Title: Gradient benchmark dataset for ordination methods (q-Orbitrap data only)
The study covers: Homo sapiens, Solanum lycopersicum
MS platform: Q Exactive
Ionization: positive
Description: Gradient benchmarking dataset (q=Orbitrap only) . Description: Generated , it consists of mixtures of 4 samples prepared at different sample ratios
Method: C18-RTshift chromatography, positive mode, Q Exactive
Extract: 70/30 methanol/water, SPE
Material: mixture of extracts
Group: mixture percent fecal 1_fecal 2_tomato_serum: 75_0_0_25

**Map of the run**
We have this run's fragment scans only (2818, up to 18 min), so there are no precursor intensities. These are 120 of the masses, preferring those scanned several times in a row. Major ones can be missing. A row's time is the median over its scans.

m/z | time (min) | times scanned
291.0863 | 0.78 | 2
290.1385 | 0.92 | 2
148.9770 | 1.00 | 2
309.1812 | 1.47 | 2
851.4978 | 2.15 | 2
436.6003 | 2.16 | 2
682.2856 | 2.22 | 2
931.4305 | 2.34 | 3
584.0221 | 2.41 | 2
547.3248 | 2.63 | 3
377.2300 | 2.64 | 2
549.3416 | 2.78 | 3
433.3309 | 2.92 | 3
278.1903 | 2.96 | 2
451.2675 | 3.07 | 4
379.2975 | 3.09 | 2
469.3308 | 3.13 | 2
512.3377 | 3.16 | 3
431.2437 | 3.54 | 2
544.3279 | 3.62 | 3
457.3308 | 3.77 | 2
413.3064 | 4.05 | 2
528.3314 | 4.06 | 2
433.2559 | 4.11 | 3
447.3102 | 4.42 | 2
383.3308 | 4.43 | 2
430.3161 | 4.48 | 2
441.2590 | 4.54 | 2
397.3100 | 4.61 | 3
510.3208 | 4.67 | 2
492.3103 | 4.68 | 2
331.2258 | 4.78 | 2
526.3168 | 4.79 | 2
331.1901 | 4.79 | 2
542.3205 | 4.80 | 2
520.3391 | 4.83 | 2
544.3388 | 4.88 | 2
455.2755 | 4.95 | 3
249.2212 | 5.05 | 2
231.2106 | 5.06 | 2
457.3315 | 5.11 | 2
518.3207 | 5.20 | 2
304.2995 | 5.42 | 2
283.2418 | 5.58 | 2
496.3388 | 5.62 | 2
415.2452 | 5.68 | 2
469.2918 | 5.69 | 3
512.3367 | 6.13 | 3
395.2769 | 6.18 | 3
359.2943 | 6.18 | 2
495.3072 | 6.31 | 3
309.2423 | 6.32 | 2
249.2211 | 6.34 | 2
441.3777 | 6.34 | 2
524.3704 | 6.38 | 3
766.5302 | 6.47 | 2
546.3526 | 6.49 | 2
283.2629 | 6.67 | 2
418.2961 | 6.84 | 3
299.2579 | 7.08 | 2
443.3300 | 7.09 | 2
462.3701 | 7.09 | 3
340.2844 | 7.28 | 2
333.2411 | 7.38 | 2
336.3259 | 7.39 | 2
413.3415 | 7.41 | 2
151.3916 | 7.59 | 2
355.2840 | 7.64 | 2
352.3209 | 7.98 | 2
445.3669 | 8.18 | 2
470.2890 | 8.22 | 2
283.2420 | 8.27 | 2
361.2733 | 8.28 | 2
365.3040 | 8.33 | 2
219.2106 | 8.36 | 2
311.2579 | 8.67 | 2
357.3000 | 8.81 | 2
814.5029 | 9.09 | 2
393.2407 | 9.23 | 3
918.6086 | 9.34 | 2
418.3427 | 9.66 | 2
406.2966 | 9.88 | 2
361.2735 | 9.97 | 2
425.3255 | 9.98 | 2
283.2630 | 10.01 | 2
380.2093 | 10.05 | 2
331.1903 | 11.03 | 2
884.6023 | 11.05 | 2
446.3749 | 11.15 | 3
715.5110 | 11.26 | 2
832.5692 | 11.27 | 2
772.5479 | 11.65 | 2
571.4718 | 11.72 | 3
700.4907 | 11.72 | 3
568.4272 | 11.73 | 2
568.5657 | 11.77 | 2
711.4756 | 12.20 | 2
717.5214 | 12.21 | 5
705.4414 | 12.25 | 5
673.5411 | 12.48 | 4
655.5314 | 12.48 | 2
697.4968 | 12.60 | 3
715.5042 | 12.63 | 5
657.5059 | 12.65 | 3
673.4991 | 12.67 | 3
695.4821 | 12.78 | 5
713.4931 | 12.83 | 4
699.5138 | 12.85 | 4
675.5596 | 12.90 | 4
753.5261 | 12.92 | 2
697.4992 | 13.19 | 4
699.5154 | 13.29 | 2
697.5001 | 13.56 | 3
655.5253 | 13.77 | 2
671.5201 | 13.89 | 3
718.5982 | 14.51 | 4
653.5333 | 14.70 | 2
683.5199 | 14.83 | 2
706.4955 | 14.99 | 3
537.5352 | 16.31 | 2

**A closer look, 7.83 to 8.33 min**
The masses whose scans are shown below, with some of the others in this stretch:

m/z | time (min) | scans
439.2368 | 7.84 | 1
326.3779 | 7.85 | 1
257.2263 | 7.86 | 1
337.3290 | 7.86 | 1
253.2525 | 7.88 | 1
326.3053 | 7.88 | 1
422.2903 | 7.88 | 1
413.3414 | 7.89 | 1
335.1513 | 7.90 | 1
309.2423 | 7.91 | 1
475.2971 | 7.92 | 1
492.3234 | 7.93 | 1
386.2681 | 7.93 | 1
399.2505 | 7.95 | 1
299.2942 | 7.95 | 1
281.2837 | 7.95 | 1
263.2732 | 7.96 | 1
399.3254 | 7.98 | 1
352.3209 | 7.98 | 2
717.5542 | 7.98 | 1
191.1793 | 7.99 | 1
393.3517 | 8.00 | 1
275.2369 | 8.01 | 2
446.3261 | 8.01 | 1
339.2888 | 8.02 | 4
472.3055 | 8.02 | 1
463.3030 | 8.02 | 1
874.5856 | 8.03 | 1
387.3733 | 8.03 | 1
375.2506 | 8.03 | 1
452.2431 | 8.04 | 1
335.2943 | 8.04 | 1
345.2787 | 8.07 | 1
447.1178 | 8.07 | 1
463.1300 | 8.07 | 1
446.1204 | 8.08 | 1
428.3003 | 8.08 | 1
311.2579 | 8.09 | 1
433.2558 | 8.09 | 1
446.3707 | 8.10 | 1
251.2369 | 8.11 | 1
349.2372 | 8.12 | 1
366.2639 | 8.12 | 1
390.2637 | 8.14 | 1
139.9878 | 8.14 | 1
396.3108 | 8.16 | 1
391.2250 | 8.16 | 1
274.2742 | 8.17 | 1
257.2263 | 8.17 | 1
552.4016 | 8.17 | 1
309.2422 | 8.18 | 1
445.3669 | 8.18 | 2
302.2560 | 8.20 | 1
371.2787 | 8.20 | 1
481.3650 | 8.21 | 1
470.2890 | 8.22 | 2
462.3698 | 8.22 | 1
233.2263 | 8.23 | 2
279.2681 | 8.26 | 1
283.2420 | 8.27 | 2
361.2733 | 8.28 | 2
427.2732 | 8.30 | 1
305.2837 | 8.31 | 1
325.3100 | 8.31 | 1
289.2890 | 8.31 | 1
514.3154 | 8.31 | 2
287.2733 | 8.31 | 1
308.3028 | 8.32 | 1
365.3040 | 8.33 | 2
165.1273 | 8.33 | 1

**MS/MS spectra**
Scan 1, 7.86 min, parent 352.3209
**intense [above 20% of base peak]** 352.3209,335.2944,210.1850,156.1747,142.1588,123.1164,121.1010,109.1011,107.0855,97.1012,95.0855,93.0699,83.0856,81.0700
Ion formula C22H42NO2+; adduct and structure open. Estimated probability 0.93.
Annotated peaks:
- m/z 81.0700 C6H9+
- m/z 83.0856 C6H11+
- m/z 93.0699 C7H9+
- m/z 95.0855 C7H11+
- m/z 97.1012 C7H13+
- m/z 107.0855 C8H11+
- m/z 109.1011 C8H13+
- m/z 142.1588 C9H20N+
- m/z 156.1747 C10H22N+
- m/z 210.1850 C13H24NO+
- m/z 335.2944 C22H39O2+ (NH3 lost)
- m/z 352.3209 C22H42NO2+ (precursor)

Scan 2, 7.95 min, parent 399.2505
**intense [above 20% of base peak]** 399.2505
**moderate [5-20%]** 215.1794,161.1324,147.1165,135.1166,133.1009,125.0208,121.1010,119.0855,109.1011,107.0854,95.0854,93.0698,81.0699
Ion formula probably C18H40O7P+. Another ion of the same compound would help confirm this. Estimated probability 0.67.
Annotated peaks:
- m/z 81.0699 C6H9+
- m/z 93.0698 C7H9+
- m/z 95.0854 C7H11+
- m/z 107.0854 C8H11+
- m/z 109.1011 C8H13+
- m/z 119.0855 C9H11+
- m/z 147.1165 C11H15+
- m/z 161.1324 C12H17+
- m/z 215.1794 C16H23+
- m/z 399.2505 C18H40O7P+ (precursor)

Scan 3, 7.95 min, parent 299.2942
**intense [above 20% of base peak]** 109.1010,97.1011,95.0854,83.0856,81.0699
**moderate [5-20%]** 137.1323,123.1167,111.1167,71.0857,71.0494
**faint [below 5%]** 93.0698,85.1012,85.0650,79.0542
C19H39O2+; most likely C19H38O2 as [M+H]+. No structure assigned. Estimated probability 0.84.
Annotated peaks:
- m/z 71.0494 C4H7O+
- m/z 71.0857 C5H11+
- m/z 79.0542 C6H7+
- m/z 81.0699 C6H9+
- m/z 83.0856 C6H11+
- m/z 85.1012 C6H13+
- m/z 95.0854 C7H11+
- m/z 97.1011 C7H13+
- m/z 109.1010 C8H13+
- m/z 111.1167 C8H15+
- m/z 137.1323 C10H17+
Chance of each structure for C19H38O2 [M+H]+:
- 7% nonadec-10-ene-1,2-diol, CCCCCCCCC=CCCCCCCCC(O)CO
- 5% 10-hydroxynonadecan-2-one, CCCCCCCCCC(O)CCCCCCCC(C)=O
- 88% something else

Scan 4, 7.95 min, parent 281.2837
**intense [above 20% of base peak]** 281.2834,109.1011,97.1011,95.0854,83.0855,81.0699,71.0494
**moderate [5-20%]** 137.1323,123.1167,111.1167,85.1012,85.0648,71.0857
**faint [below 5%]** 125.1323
Elutes with scan 3, and the two masses fit one molecule, C19H38O2, as [M+H]+ there and [M+H-H2O]+ here. So this ion is probably C19H37O+.
Annotated peaks:
- m/z 71.0494 C4H7O+
- m/z 71.0857 C5H11+
- m/z 81.0699 C6H9+
- m/z 83.0855 C6H11+
- m/z 85.0648 C5H9O+
- m/z 85.1012 C6H13+
- m/z 95.0854 C7H11+
- m/z 97.1011 C7H13+
- m/z 109.1011 C8H13+
- m/z 111.1167 C8H15+
- m/z 125.1323 C9H17+
- m/z 137.1323 C10H17+
- m/z 281.2834 C19H37O+ (precursor)

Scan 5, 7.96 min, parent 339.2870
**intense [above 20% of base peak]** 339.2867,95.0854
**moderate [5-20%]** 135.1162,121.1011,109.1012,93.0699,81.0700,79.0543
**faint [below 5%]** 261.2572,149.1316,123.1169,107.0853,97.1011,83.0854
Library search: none. Tentative formulas, best first: C19H40NaO3+, score 0.21. Fragments with one fitting formula: 109.1012 C8H13+, 107.0853 C8H11+, 97.1011 C7H13+, 95.0854 C7H11+, 93.0699 C7H9+, 83.0854 C6H11+, 81.0700 C6H9+, 79.0543 C6H7+.

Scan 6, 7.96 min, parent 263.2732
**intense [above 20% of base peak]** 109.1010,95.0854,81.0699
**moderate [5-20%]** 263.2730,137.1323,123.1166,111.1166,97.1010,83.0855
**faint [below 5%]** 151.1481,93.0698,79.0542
Comes out with scan 3, and together they fit one molecule, C19H38O2, as [M+H]+ there and [M+H-2H2O]+ here. That would make the ion C19H35+.
Annotated peaks:
- m/z 79.0542 C6H7+
- m/z 81.0699 C6H9+
- m/z 83.0855 C6H11+
- m/z 95.0854 C7H11+
- m/z 97.1010 C7H13+
- m/z 109.1010 C8H13+
- m/z 111.1166 C8H15+
- m/z 137.1323 C10H17+
- m/z 263.2730 C19H35+ (precursor)

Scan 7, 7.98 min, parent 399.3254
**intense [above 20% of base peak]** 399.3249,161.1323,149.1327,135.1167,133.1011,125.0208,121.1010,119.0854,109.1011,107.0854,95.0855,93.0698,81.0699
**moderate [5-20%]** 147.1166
C27H43O2+; most likely C27H46O4 as [M+H-2H2O]+. No structure assigned. Estimated probability 0.77.
Annotated peaks:
- m/z 81.0699 C6H9+
- m/z 93.0698 C7H9+
- m/z 95.0855 C7H11+
- m/z 107.0854 C8H11+
- m/z 109.1011 C8H13+
- m/z 119.0854 C9H11+
- m/z 147.1166 C11H15+
- m/z 149.1327 C11H17+
- m/z 161.1323 C12H17+
- m/z 399.3249 C27H43O2+ (precursor)
Chance of each structure for C27H46O4 [M+H-2H2O]+:
- 26% CCCOC(=O)CCC(C)C1CCC2C3CCC4CC(O)CCC4(C)C3CC(O)C12C
- 3% CC(C)OC(=O)CCC(C)C1CCC2C3CCC4CC(O)CCC4(C)C3CC(O)C12C (in silico)
- 71% something else

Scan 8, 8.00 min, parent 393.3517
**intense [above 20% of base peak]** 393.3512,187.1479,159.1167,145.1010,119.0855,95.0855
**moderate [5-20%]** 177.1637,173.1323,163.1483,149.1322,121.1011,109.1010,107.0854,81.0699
Ion formula C29H45+; adduct and structure open. Estimated probability 1.00.
Annotated peaks:
- m/z 81.0699 C6H9+
- m/z 95.0855 C7H11+
- m/z 107.0854 C8H11+
- m/z 109.1010 C8H13+
- m/z 119.0855 C9H11+
- m/z 145.1010 C11H13+
- m/z 149.1322 C11H17+
- m/z 159.1167 C12H15+
- m/z 163.1483 C12H19+
- m/z 173.1323 C13H17+
- m/z 177.1637 C13H21+
- m/z 187.1479 C14H19+
- m/z 393.3512 C29H45+ (precursor)

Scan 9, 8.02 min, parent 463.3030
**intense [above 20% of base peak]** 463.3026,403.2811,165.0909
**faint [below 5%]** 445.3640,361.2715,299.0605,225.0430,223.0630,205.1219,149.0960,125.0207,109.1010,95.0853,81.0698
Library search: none. Tentative formulas, best first: C25H44NaO6+, score 0.09. Neutral losses: C2H4O2 to 403.2811. Fragments with one fitting formula: 149.0960 C10H13O+, 109.1010 C8H13+, 95.0853 C7H11+, 81.0698 C6H9+.

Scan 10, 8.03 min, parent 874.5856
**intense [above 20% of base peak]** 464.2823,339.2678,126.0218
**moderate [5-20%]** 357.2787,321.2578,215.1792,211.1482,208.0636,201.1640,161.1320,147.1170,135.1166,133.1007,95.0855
C50H84NO9S+; most likely C50H83NO9S as [M+H]+. No structure assigned. Estimated probability 0.86. Class: Steroids and steroid derivatives.
Annotated peaks:
- m/z 95.0855 C7H11+
- m/z 126.0218 C2H8NO3S+
- m/z 147.1170 C11H15+
- m/z 161.1320 C12H17+
- m/z 201.1640 C15H21+
- m/z 208.0636 C7H14NO4S+
- m/z 211.1482 C16H19+
- m/z 215.1792 C16H23+
- m/z 321.2578 C24H33+
- m/z 339.2678 C24H35O+
- m/z 357.2787 C24H37O2+
- m/z 464.2823 C26H42NO4S+
Chance of each structure for C50H83NO9S [M+H]+:
- 22% CC(CCC(=O)OC1CCC2(C)C(CCC3C2CC(O)C2(C)C(C(C)CCC(=O)NCCS(=O)(=O)O)CCC32)C1)C1CCC2C3C(O)CC4CC(O)CCC4(C)C3CCC12C
- 12% CC(CCC(=O)OC1CCC2(C)C(CCC3C2CC(O)C2(C)C(C(C)CCC(=O)NCCS(=O)(=O)O)CCC32)C1)C1CCC2C3CCC4CC(O)CCC4(C)C3CC(O)C12C (in silico)
- 9% CC(CCC(=O)OC1CCC2(C)C(C1)CC(O)C1C2CCC2(C)C(C(C)CCC(=O)NCCS(=O)(=O)O)CCC12)C1CCC2C3C(O)CC4CC(O)CCC4(C)C3CCC12C
- 4% CC(CCC(=O)OC1CC2CC(O)CCC2(C)C2CCC3(C)C(C(C)CCC(=O)NCCS(=O)(=O)O)CCC3C12)C1CCC2C3C(O)CC4CC(O)CCC4(C)C3CCC12C
- 53% something else

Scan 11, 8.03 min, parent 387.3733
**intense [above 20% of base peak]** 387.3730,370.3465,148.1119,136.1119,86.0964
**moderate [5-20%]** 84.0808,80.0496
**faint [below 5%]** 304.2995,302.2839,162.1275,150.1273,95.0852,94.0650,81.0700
Ion formula C26H47N2+; adduct and structure open. Estimated probability 0.95.
Annotated peaks:
- m/z 80.0496 C5H6N+
- m/z 81.0700 C6H9+
- m/z 84.0808 C5H10N+
- m/z 86.0964 C5H12N+
- m/z 94.0650 C6H8N+
- m/z 136.1119 C9H14N+
- m/z 148.1119 C10H14N+
- m/z 162.1275 C11H16N+
- m/z 302.2839 C21H36N+ (C5H11N lost)
- m/z 304.2995 C21H38N+ (C5H9N lost)
- m/z 370.3465 C26H44N+ (NH3 lost)
- m/z 387.3730 C26H47N2+ (precursor)

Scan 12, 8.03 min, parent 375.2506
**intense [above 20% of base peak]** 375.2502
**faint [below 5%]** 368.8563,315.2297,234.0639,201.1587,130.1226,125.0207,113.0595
Ion formula probably C21H36NaO4+. Estimated probability 0.65.
Annotated peaks:
- m/z 113.0595 C6H9O2+
- m/z 125.0207 C4H6NaO3+
- m/z 315.2297 C19H32NaO2+ (C2H4O2 lost)
- m/z 375.2502 C21H36NaO4+ (precursor)

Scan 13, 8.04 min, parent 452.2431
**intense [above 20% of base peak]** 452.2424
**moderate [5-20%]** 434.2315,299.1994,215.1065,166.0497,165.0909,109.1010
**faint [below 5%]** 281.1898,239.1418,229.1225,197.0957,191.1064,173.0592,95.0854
Ion formula C27H34NO5+; adduct and structure open. Estimated probability 0.95.
Annotated peaks:
- m/z 95.0854 C7H11+
- m/z 109.1010 C8H13+
- m/z 165.0909 C10H13O2+
- m/z 166.0497 C8H8NO3+
- m/z 173.0592 C11H9O2+
- m/z 191.1064 C12H15O2+
- m/z 197.0957 C14H13O+
- m/z 215.1065 C14H15O2+
- m/z 229.1225 C15H17O2+
- m/z 239.1418 C17H19O+
- m/z 281.1898 C20H25O+
- m/z 299.1994 C20H27O2+
- m/z 434.2315 C27H32NO4+ (H2O lost)
- m/z 452.2424 C27H34NO5+ (precursor)

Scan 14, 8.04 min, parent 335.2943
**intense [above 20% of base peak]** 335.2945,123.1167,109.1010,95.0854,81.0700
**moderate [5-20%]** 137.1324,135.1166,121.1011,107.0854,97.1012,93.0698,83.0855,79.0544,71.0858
Ion formula C22H39O2+; adduct and structure open. Estimated probability 1.00.
Annotated peaks:
- m/z 71.0858 C5H11+
- m/z 79.0544 C6H7+
- m/z 81.0700 C6H9+
- m/z 83.0855 C6H11+
- m/z 93.0698 C7H9+
- m/z 95.0854 C7H11+
- m/z 97.1012 C7H13+
- m/z 107.0854 C8H11+
- m/z 109.1010 C8H13+
- m/z 137.1324 C10H17+
- m/z 335.2945 C22H39O2+ (precursor)

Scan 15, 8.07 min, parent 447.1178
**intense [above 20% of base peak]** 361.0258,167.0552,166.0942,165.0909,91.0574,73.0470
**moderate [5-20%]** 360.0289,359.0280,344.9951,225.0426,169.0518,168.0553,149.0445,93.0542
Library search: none. Tentative formulas, best first: C16H23N4O9S+, score 0.22. Fragments with one fitting formula: 168.0553 C10H6N3+, 149.0445 C5H9O5+, 93.0542 C3H9O3+.

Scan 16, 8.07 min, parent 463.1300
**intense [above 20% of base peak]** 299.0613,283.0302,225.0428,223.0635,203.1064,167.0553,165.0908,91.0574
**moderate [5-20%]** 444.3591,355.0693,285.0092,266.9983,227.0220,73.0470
Likely siloxane background ion. Estimated probability 0.92.

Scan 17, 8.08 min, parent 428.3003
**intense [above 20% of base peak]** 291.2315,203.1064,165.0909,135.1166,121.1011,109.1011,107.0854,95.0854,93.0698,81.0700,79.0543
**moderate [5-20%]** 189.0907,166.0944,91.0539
Ion formula probably C23H42NO6+. Estimated probability 0.74.
Annotated peaks:
- m/z 79.0543 C6H7+
- m/z 81.0700 C6H9+
- m/z 91.0539 C7H7+
- m/z 93.0698 C7H9+
- m/z 95.0854 C7H11+
- m/z 107.0854 C8H11+
- m/z 109.1011 C8H13+
- m/z 165.0909 C10H13O2+
- m/z 189.0907 C12H13O2+
- m/z 203.1064 C13H15O2+
- m/z 291.2315 C19H31O2+

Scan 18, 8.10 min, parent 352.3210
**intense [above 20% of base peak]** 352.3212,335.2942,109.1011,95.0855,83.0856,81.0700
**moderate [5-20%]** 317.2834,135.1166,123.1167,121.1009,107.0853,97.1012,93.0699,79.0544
C22H42NO2+; most likely C22H38O2 as [M+NH4]+. No structure assigned. Estimated probability 0.77.
Annotated peaks:
- m/z 79.0544 C6H7+
- m/z 81.0700 C6H9+
- m/z 83.0856 C6H11+
- m/z 93.0699 C7H9+
- m/z 95.0855 C7H11+
- m/z 97.1012 C7H13+
- m/z 107.0853 C8H11+
- m/z 109.1011 C8H13+
- m/z 317.2834 C22H37O+ (H2O + NH3 lost)
- m/z 335.2942 C22H39O2+ (NH3 lost)
- m/z 352.3212 C22H42NO2+ (precursor)

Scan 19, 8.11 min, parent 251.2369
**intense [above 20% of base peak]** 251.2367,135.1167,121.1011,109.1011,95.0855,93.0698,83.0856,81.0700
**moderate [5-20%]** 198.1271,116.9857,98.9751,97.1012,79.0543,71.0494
Ion formula C17H31O+; adduct and structure open. Estimated probability 1.00.
Annotated peaks:
- m/z 71.0494 C4H7O+
- m/z 79.0543 C6H7+
- m/z 81.0700 C6H9+
- m/z 83.0856 C6H11+
- m/z 93.0698 C7H9+
- m/z 95.0855 C7H11+
- m/z 97.1012 C7H13+
- m/z 109.1011 C8H13+
- m/z 251.2367 C17H31O+ (precursor)

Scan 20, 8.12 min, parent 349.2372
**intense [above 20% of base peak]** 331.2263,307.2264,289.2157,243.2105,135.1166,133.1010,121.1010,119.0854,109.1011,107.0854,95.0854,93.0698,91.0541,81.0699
Ion formula C21H33O4+; adduct and structure open. Estimated probability 1.00.
Annotated peaks:
- m/z 81.0699 C6H9+
- m/z 91.0541 C7H7+
- m/z 93.0698 C7H9+
- m/z 95.0854 C7H11+
- m/z 107.0854 C8H11+
- m/z 109.1011 C8H13+
- m/z 119.0854 C9H11+
- m/z 243.2105 C18H27+
- m/z 289.2157 C19H29O2+ (C2H4O2 lost)
- m/z 307.2264 C19H31O3+ (C2H2O lost)
- m/z 331.2263 C21H31O3+ (H2O lost)

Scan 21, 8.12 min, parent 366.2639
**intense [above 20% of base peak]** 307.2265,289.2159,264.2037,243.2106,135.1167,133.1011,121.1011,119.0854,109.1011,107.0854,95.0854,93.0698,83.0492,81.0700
Ion formula C21H36NO4+; adduct and structure open. Estimated probability 1.00.
Annotated peaks:
- m/z 81.0700 C6H9+
- m/z 83.0492 C5H7O+
- m/z 93.0698 C7H9+
- m/z 95.0854 C7H11+
- m/z 107.0854 C8H11+
- m/z 109.1011 C8H13+
- m/z 119.0854 C9H11+
- m/z 243.2106 C18H27+
- m/z 289.2159 C19H29O2+ (C2H7NO2 lost)
- m/z 307.2265 C19H31O3+ (C2H5NO lost)

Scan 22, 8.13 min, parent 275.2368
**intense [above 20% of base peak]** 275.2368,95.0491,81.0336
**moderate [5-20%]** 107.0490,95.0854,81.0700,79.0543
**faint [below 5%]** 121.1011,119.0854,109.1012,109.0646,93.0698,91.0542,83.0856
Ion formula C19H31O+; adduct and structure open. Estimated probability 0.99.
Annotated peaks:
- m/z 79.0543 C6H7+
- m/z 81.0336 C5H5O+
- m/z 81.0700 C6H9+
- m/z 95.0491 C6H7O+
- m/z 95.0854 C7H11+
- m/z 107.0490 C7H7O+
- m/z 275.2368 C19H31O+ (precursor)

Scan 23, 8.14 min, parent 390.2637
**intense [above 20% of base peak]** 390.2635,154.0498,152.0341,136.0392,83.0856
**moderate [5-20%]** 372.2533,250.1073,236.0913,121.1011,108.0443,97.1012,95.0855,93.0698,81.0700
C23H36NO4+; most likely C23H35NO4 as [M+H]+. No structure assigned. Estimated probability 0.92.
Annotated peaks:
- m/z 81.0700 C6H9+
- m/z 83.0856 C6H11+
- m/z 93.0698 C7H9+
- m/z 95.0855 C7H11+
- m/z 97.1012 C7H13+
- m/z 108.0443 C6H6NO+
- m/z 136.0392 C7H6NO2+
- m/z 152.0341 C7H6NO3+
- m/z 154.0498 C7H8NO3+
- m/z 236.0913 C12H14NO4+
- m/z 250.1073 C13H16NO4+
- m/z 372.2533 C23H34NO3+ (H2O lost)
- m/z 390.2635 C23H36NO4+ (precursor)

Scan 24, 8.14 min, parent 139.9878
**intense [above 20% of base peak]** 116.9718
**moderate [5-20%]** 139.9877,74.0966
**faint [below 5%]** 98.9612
Likely inorganic or metal-containing ion. Estimated probability 0.80.

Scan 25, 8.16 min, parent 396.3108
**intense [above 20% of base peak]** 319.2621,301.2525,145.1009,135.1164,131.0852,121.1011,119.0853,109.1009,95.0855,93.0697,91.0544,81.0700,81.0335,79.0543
Ion formula C23H42NO4+; adduct and structure open. Estimated probability 0.99.
Annotated peaks:
- m/z 79.0543 C6H7+
- m/z 81.0335 C5H5O+
- m/z 81.0700 C6H9+
- m/z 91.0544 C7H7+
- m/z 93.0697 C7H9+
- m/z 95.0855 C7H11+
- m/z 109.1009 C8H13+
- m/z 119.0853 C9H11+
- m/z 131.0852 C10H11+
- m/z 145.1009 C11H13+
- m/z 301.2525 C21H33O+
- m/z 319.2621 C21H35O2+ (C2H7NO2 lost)

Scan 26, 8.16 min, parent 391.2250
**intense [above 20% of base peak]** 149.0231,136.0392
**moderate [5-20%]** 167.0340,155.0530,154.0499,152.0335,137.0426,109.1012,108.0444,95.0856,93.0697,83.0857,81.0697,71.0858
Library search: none. No confident formula. Fragments with one fitting formula: 154.0499 C7H8NO3+, 109.1012 C8H13+, 108.0444 C6H6NO+, 95.0856 C7H11+, 93.0697 C7H9+, 83.0857 C6H11+, 81.0697 C6H9+, 71.0858 C5H11+.

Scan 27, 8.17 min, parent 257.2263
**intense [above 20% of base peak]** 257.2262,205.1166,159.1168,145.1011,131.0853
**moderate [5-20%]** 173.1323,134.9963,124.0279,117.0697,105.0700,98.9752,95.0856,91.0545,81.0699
Ion formula C19H29+; adduct and structure open. Estimated probability 0.99.
Annotated peaks:
- m/z 81.0699 C6H9+
- m/z 91.0545 C7H7+
- m/z 95.0856 C7H11+
- m/z 105.0700 C8H9+
- m/z 117.0697 C9H9+
- m/z 131.0853 C10H11+
- m/z 145.1011 C11H13+
- m/z 159.1168 C12H15+ (C7H14 lost)
- m/z 173.1323 C13H17+ (C6H12 lost)
- m/z 257.2262 C19H29+ (precursor)
Chance of each structure for C19H30O [M+H-H2O]+:
- 14% nonadeca-4,8,10,13,16-pentaen-7-ol, CCC=CCC=CCC=CC=CC(O)CC=CCCC
- 7% CCC=CCC(O)C=CC=CCC=CCC=CCCC (in silico)
- 79% something else

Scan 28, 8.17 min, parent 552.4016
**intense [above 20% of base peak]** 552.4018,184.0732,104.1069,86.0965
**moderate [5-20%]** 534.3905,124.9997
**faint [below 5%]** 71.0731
lysophosphatidylcholine; LPC 20:0; C28H58NO7P; [M+H]+. The spectrum gives chain length, not branching or attachment site.
Annotated peaks:
- m/z 86.0965 C5H12N+
- m/z 104.1069 C5H14NO+
- m/z 124.9997 C2H6O4P+
- m/z 184.0732 C5H15NO4P+
- m/z 534.3905 C28H57NO6P+ (H2O lost)
- m/z 552.4018 C28H59NO7P+ (precursor)

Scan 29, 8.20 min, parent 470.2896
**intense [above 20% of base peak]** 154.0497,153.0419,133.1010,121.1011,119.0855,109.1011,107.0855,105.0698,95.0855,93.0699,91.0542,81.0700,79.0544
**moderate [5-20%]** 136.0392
Ion formula probably C28H40NO5+. Estimated probability 0.86.
Annotated peaks:
- m/z 79.0544 C6H7+
- m/z 81.0700 C6H9+
- m/z 91.0542 C7H7+
- m/z 93.0699 C7H9+
- m/z 95.0855 C7H11+
- m/z 105.0698 C8H9+
- m/z 107.0855 C8H11+
- m/z 109.1011 C8H13+
- m/z 119.0855 C9H11+
- m/z 136.0392 C7H6NO2+
- m/z 153.0419 C7H7NO3+•
- m/z 154.0497 C7H8NO3+

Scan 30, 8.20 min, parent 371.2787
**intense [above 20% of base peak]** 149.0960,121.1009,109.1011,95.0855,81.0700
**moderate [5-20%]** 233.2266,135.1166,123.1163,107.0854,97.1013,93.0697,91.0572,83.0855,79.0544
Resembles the [M+H]+ spectrum of Avocadene 2-acetate (C=CCCCCCCCCCCCC(O)CC(CO)OC(C)=O, m/z 329.2686); the precursor differs by +C2H2O. Ion C21H39O5+, neutral C21H38O5. The link is tentative.
Annotated peaks:
- m/z 79.0544 C6H7+
- m/z 81.0700 C6H9+
- m/z 83.0855 C6H11+
- m/z 93.0697 C7H9+
- m/z 95.0855 C7H11+
- m/z 97.1013 C7H13+
- m/z 107.0854 C8H11+
- m/z 109.1011 C8H13+
- m/z 149.0960 C10H13O+
- m/z 233.2266 C17H29+

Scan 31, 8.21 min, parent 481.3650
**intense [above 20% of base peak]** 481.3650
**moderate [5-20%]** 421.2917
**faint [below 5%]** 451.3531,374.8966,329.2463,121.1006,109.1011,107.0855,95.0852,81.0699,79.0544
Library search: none. No confident formula. Neutral losses: CH2O to 451.3531. Fragments with one fitting formula: 109.1011 C8H13+, 107.0855 C8H11+, 95.0852 C7H11+, 81.0699 C6H9+, 79.0544 C6H7+.

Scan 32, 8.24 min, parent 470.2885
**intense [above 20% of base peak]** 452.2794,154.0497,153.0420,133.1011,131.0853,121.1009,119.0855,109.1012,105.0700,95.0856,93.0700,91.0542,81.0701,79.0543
Ion formula probably C28H40NO5+. Estimated probability 0.86.
Annotated peaks:
- m/z 79.0543 C6H7+
- m/z 81.0701 C6H9+
- m/z 91.0542 C7H7+
- m/z 93.0700 C7H9+
- m/z 95.0856 C7H11+
- m/z 105.0700 C8H9+
- m/z 109.1012 C8H13+
- m/z 119.0855 C9H11+
- m/z 131.0853 C10H11+
- m/z 153.0420 C7H7NO3+•
- m/z 154.0497 C7H8NO3+
- m/z 452.2794 C28H38NO4+ (H2O lost)

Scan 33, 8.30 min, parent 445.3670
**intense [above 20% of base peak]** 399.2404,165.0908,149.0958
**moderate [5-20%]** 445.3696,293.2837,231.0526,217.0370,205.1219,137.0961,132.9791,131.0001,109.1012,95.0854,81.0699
C29H49O3+; most likely C29H48O3 as [M+H]+. No structure assigned. Estimated probability 0.77.
Annotated peaks:
- m/z 81.0699 C6H9+
- m/z 95.0854 C7H11+
- m/z 109.1012 C8H13+
- m/z 137.0961 C9H13O+
- m/z 149.0958 C10H13O+
- m/z 165.0908 C10H13O2+
- m/z 205.1219 C13H17O2+
- m/z 293.2837 C20H37O+
- m/z 445.3696 C29H49O3+ (precursor)

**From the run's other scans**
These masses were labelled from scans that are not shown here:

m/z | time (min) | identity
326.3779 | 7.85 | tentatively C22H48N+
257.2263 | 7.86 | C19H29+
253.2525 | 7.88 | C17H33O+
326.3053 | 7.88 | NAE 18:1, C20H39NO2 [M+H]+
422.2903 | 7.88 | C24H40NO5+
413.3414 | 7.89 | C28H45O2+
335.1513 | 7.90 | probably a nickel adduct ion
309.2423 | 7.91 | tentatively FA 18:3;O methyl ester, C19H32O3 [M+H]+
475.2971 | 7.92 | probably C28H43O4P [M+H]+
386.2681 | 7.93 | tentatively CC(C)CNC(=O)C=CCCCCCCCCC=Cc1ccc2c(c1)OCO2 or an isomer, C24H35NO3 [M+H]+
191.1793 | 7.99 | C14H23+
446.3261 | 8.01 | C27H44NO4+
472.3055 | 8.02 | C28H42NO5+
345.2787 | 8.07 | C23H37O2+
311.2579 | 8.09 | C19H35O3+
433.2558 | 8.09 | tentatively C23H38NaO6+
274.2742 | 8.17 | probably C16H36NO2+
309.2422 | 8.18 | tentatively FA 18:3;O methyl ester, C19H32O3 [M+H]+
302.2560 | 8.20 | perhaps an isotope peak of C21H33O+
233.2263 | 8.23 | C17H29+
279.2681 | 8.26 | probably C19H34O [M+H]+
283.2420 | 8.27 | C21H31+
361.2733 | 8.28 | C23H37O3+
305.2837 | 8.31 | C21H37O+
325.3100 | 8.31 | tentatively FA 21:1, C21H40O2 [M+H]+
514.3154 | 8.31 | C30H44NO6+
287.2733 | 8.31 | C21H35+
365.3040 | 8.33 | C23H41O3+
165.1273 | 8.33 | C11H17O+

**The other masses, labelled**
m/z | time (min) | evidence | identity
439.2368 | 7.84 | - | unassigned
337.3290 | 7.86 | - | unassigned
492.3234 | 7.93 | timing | probably [M+NH4]+ of the molecule that gives 475.2971 (C28H43O4P)
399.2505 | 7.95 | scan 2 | tentatively C18H40O7P+
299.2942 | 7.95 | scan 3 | probably C19H38O2 [M+H]+
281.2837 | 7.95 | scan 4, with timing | probably [M+H-H2O]+ of the molecule that gives 299.2942 (C19H38O2)
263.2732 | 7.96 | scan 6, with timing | probably [M+H-2H2O]+ of the molecule that gives 299.2942 (C19H38O2)
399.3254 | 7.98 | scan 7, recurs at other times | probably C27H46O4 [M+H-2H2O]+ (perhaps background, or a peak's tail)
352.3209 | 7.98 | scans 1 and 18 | probably C22H38O2 [M+NH4]+
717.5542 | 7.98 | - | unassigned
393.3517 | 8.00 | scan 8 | C29H45+
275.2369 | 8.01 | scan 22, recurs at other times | C19H31O+ (perhaps background, or a peak's tail)
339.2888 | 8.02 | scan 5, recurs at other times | unassigned (perhaps background, or a peak's tail)
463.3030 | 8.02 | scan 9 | unassigned
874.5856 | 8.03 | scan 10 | probably C50H83NO9S [M+H]+
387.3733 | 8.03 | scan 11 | C26H47N2+
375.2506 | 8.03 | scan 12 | tentatively C21H36NaO4+
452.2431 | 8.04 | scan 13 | C27H34NO5+
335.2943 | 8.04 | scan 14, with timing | probably [M+H]+ of the molecule that gives 352.3209 (C22H38O2)
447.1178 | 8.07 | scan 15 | unassigned
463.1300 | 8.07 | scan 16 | probably a siloxane background ion
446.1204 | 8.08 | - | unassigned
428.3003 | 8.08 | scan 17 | tentatively C23H42NO6+
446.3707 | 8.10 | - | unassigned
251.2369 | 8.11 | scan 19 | C17H31O+
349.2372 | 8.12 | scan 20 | C21H33O4+
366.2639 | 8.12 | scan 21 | C21H36NO4+
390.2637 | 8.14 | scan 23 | probably C23H35NO4 [M+H]+
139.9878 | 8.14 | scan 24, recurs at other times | probably an inorganic or metal-containing ion (perhaps background, or a peak's tail)
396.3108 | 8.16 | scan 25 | C23H42NO4+
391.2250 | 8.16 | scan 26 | unassigned
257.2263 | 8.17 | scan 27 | C19H29+
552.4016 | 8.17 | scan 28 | LPC 20:0, C28H58NO7P [M+H]+
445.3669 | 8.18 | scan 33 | probably C29H48O3 [M+H]+
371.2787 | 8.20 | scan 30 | probably C21H38O5 [M+H]+
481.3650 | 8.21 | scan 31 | unassigned
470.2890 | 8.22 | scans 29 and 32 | tentatively C28H40NO5+
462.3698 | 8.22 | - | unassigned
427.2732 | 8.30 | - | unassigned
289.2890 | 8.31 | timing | probably [M+H-2H2O]+ of the molecule that gives 325.3100 (tentatively FA 21:1)
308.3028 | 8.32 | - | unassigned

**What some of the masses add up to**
- At 7.92 min, 2 masses probably come from one molecule, C28H43O4P: 475.2971 [M+H]+ and 492.3234 [M+NH4]+.
- At 7.95 min, 3 masses probably come from one molecule, C19H38O2: 299.2942 [M+H]+, 281.2837 [M+H-H2O]+ and 263.2732 [M+H-2H2O]+.
- At 7.98 min, 2 masses probably come from one molecule, C22H38O2: 352.3209 [M+NH4]+ and 335.2943 [M+H]+.
- At 8.31 min, 2 masses probably come from one molecule, tentatively FA 21:1 (C21H40O2): 325.3100 [M+H]+ and 289.2890 [M+H-2H2O]+.